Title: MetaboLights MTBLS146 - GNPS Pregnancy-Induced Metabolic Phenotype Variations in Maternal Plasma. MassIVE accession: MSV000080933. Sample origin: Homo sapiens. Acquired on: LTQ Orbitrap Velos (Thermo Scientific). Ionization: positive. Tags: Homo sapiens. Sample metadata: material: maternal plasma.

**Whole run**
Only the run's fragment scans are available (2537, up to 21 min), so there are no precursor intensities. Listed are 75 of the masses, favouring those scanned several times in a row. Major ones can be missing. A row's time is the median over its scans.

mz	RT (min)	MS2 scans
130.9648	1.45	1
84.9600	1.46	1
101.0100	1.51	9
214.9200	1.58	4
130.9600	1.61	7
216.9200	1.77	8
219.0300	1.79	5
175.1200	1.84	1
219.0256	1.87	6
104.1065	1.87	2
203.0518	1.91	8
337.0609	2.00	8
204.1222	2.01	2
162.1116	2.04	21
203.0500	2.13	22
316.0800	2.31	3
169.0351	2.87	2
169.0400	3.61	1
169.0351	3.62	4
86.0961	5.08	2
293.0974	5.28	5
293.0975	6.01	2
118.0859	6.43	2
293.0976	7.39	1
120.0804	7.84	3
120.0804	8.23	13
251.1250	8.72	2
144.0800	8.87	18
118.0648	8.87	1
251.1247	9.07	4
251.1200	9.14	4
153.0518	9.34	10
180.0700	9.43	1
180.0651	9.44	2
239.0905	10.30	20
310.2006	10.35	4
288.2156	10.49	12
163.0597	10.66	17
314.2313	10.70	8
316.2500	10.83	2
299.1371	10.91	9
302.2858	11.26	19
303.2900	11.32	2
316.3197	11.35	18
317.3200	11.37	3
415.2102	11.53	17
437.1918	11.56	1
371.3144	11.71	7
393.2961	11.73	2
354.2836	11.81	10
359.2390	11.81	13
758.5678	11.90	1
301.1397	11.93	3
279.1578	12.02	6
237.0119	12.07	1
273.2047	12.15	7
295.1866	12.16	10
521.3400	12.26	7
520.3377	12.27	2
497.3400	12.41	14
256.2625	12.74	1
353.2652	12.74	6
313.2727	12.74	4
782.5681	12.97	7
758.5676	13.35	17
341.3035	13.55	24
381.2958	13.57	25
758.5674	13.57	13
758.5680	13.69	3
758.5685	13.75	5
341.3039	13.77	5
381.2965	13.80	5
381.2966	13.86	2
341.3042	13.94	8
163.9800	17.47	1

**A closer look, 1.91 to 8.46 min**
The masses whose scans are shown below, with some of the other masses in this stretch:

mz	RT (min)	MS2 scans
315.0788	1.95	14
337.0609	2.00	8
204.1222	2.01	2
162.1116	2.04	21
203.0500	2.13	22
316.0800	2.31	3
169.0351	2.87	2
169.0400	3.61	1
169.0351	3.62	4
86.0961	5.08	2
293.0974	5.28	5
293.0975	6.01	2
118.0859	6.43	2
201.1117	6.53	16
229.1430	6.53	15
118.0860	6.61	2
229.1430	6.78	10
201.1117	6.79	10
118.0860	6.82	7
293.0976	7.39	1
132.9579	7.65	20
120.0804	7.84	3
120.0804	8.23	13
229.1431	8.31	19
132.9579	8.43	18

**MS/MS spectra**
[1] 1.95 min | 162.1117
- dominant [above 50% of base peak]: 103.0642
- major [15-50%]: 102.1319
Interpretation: Ion formula probably C7H16NO3+. This scan alone may not settle the call.

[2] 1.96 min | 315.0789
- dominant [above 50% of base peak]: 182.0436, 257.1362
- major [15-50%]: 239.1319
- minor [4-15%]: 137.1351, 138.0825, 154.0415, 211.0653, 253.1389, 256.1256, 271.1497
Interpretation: Composition C10H16N2NaO8+; not identified further. This scan alone may not settle the call. Much of the strong signal is not assigned to this ion.

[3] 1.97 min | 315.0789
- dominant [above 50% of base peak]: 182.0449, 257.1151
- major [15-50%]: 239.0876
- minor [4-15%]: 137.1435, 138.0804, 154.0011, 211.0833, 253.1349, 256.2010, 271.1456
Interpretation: Composition C10H16N2NaO8+; not identified further. This scan alone may not settle the call. Much of the strong signal is not assigned to this ion.

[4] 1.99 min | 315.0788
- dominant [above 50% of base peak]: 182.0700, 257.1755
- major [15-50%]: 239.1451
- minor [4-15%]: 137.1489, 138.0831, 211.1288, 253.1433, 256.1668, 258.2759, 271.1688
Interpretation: Composition C10H16N2NaO8+; not identified further. This scan alone may not settle the call. Much of the strong signal is not assigned to this ion.

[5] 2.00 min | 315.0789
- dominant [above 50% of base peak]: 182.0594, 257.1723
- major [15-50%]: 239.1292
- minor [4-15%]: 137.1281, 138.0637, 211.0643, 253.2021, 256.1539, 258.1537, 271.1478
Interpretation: Composition C10H16N2NaO8+; not identified further. This scan alone may not settle the call. Much of the strong signal is not assigned to this ion.

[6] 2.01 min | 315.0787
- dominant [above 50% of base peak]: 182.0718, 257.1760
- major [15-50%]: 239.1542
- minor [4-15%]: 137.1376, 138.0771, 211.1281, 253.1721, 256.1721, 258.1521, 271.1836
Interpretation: Ion formula probably C10H16N2NaO8+. This scan alone may not settle the call. Much of the strong signal is not assigned to this ion.

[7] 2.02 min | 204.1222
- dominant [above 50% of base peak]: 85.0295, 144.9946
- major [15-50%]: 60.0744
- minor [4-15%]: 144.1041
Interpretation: Composition C9H18NO4+; not identified further. This scan alone may not settle the call. Much of the strong signal is not assigned to this ion.

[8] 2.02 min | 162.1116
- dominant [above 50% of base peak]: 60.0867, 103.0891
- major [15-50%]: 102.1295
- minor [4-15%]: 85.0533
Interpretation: Ion formula probably C7H16NO3+. This scan alone may not settle the call. Much of the strong signal is not assigned to this ion.

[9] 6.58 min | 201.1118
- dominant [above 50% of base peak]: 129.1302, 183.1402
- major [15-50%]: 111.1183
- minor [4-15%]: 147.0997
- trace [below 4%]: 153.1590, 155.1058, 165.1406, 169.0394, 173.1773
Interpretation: Ion formula probably C10H17O4+. This scan alone may not settle the call. Much of the strong signal is not assigned to this ion.

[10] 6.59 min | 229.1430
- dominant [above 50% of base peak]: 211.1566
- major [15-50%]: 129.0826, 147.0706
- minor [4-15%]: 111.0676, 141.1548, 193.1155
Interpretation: Ion formula probably C12H21O4+. This scan alone may not settle the call. Much of the strong signal is not assigned to this ion.

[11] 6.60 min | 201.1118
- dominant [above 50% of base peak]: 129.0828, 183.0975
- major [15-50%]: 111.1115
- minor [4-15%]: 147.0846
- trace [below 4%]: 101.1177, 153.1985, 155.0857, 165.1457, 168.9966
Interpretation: Ion formula probably C10H17O4+. This scan alone may not settle the call. Much of the strong signal is not assigned to this ion.

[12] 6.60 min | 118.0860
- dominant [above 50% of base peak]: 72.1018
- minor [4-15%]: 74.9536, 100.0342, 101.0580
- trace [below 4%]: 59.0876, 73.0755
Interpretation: Ion formula probably C5H12NO2+. Much of the strong signal is not assigned to this ion.

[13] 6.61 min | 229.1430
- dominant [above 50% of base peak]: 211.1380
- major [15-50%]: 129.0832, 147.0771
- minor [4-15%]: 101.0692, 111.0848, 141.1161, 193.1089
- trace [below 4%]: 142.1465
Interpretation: Ion formula probably C12H21O4+. This scan alone may not settle the call. Much of the strong signal is not assigned to this ion.

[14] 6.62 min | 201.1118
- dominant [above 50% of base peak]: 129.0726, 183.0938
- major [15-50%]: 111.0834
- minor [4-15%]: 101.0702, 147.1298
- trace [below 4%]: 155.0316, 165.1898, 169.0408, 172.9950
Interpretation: Ion formula probably C10H17O4+. This scan alone may not settle the call. Much of the strong signal is not assigned to this ion.

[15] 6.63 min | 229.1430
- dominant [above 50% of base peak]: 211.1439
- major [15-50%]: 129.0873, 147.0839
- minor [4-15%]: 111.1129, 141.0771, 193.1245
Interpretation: Ion formula probably C12H21O4+. This scan alone may not settle the call. Much of the strong signal is not assigned to this ion.

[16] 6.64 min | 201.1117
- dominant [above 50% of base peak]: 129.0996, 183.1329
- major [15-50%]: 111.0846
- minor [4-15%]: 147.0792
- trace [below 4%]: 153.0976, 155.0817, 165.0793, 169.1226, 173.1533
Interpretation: Ion formula probably C10H17O4+. This scan alone may not settle the call. Much of the strong signal is not assigned to this ion.

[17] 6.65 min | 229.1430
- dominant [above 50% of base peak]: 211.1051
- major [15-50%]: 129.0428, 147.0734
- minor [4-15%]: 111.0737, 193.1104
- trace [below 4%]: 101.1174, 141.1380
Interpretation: Ion formula probably C12H21O4+. This scan alone may not settle the call. Much of the strong signal is not assigned to this ion.

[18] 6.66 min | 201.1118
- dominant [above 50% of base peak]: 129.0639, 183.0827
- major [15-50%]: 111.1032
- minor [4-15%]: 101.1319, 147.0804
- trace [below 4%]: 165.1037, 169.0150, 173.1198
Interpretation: Ion formula probably C10H17O4+. This scan alone may not settle the call. Much of the strong signal is not assigned to this ion.

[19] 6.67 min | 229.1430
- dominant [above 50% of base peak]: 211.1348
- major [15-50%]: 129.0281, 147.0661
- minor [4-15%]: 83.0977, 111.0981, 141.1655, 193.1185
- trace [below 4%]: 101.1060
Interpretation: Ion formula probably C12H21O4+. This scan alone may not settle the call.
Annotated peaks:
  211.1348: C12H19O3+ (H2O lost)
  147.0661: C6H11O4+ (C6H10 lost)

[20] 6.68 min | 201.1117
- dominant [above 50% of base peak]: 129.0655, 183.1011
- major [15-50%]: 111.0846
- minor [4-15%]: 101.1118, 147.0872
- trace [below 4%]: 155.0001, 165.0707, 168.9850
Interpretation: Ion formula probably C10H17O4+. This scan alone may not settle the call. Much of the strong signal is not assigned to this ion.

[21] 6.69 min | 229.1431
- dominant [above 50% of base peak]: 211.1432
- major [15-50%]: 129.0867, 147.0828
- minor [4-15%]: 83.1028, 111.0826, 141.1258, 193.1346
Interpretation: Ion C12H21O4+, likely [M+H]+ of C12H20O4; structure open. Much of the strong signal is not assigned to this ion.

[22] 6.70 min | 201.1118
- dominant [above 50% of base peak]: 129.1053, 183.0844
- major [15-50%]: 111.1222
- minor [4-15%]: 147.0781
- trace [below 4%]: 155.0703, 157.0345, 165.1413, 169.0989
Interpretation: Ion formula probably C10H17O4+. This scan alone may not settle the call. Much of the strong signal is not assigned to this ion.

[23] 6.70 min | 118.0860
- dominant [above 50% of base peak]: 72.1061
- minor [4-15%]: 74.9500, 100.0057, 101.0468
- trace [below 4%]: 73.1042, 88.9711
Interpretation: Ion formula probably C5H12NO2+. Much of the strong signal is not assigned to this ion.

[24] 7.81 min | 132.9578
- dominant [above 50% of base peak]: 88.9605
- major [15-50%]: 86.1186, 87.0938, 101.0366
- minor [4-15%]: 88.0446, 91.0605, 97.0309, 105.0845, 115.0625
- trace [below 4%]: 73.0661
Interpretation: Reads as inorganic or metal-containing ion. This scan alone may not settle the call.

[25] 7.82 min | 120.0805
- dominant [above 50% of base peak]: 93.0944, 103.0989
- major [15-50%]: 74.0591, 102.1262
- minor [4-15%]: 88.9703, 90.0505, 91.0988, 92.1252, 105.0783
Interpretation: Ion formula probably C8H10N+. This scan alone may not settle the call. Much of the strong signal is not assigned to this ion.

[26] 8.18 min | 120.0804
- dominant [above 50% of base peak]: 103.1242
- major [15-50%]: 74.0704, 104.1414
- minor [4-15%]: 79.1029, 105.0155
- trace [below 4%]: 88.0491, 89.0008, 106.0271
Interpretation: Ion formula probably C8H10N+. This scan alone may not settle the call. Much of the strong signal is not assigned to this ion.

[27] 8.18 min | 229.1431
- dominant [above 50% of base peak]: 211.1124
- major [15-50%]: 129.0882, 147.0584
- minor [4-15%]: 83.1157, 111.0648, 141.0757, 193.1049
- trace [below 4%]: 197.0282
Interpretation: Composition C12H21O4+; not identified further. This scan alone may not settle the call. Much of the strong signal is not assigned to this ion.

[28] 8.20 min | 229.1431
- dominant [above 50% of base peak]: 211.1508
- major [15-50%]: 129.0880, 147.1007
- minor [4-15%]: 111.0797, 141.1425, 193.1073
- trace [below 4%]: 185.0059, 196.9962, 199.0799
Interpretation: Ion formula probably C12H21O4+. This scan alone may not settle the call. Much of the strong signal is not assigned to this ion.

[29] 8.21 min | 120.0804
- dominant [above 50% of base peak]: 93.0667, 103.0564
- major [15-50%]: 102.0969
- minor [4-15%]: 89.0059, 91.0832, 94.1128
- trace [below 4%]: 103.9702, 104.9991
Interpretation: Ion formula probably C8H10N+. Much of the strong signal is not assigned to this ion.

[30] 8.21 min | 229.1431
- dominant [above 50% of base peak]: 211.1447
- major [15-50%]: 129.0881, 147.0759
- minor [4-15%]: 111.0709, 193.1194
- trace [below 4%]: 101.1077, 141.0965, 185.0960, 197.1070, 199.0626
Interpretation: Ion formula probably C12H21O4+. This scan alone may not settle the call. Much of the strong signal is not assigned to this ion.

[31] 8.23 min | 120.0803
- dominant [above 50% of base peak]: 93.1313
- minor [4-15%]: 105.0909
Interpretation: Ion formula probably C8H10N+. This scan alone may not settle the call. Much of the strong signal is not assigned to this ion.

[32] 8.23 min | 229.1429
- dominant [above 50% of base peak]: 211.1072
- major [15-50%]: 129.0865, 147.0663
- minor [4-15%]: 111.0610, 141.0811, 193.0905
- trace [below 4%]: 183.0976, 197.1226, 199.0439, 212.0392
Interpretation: Composition C12H21O4+; not identified further. This scan alone may not settle the call. Much of the strong signal is not assigned to this ion.

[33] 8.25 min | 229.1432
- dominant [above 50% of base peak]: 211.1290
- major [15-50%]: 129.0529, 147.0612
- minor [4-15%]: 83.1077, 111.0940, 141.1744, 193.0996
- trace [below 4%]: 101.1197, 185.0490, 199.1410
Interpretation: Ion formula probably C12H21O4+. This scan alone may not settle the call.

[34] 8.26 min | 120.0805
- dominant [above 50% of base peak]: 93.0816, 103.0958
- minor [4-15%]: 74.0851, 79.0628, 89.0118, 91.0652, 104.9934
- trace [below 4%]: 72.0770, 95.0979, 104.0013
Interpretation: Ion formula probably C8H10N+. This scan alone may not settle the call. Much of the strong signal is not assigned to this ion.

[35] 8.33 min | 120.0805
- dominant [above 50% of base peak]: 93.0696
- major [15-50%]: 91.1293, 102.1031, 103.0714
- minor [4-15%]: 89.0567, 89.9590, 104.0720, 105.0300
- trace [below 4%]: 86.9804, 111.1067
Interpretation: Ion formula probably C8H10N+. This scan alone may not settle the call. Much of the strong signal is not assigned to this ion.

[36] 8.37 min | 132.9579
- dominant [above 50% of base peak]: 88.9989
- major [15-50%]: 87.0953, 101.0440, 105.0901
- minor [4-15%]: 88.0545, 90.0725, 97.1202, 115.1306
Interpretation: Reads as inorganic or metal-containing ion. This scan alone may not settle the call.

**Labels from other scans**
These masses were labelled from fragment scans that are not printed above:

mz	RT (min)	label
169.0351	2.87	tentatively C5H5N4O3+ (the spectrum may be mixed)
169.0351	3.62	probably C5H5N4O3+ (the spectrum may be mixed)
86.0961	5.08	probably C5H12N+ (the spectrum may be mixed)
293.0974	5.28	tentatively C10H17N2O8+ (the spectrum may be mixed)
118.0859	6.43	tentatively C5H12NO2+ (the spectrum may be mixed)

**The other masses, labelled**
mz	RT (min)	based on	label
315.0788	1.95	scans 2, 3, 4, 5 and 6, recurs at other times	probably C10H16N2NaO8+ (the spectrum may be mixed) (perhaps background, or a peak's tail)
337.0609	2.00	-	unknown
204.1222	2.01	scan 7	probably C9H18NO4+ (the spectrum may be mixed)
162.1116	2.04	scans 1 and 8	tentatively C7H16NO3+
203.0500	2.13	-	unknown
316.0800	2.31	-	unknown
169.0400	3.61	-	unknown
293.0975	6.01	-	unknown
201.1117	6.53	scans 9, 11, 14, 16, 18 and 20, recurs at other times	tentatively C10H17O4+ (the spectrum may be mixed) (perhaps background, or a peak's tail)
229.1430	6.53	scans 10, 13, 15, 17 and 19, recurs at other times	tentatively C12H21O4+ (the spectrum may be mixed) (perhaps background, or a peak's tail)
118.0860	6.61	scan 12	tentatively C5H12NO2+ (the spectrum may be mixed)
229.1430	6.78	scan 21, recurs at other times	probably C12H20O4 [M+H]+ (the spectrum may be mixed) (perhaps background, or a peak's tail)
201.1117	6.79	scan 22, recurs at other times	tentatively C10H17O4+ (the spectrum may be mixed) (perhaps background, or a peak's tail)
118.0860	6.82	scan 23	tentatively C5H12NO2+ (the spectrum may be mixed)
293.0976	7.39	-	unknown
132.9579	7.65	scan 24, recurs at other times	probably an inorganic or metal-containing ion (perhaps background, or a peak's tail)
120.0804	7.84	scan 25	tentatively C8H10N+ (the spectrum may be mixed)
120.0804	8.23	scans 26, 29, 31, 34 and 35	tentatively C8H10N+ (the spectrum may be mixed)
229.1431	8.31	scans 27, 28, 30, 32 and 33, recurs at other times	probably C12H21O4+ (the spectrum may be mixed) (perhaps background, or a peak's tail)
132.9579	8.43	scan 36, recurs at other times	probably an inorganic or metal-containing ion (perhaps background, or a peak's tail)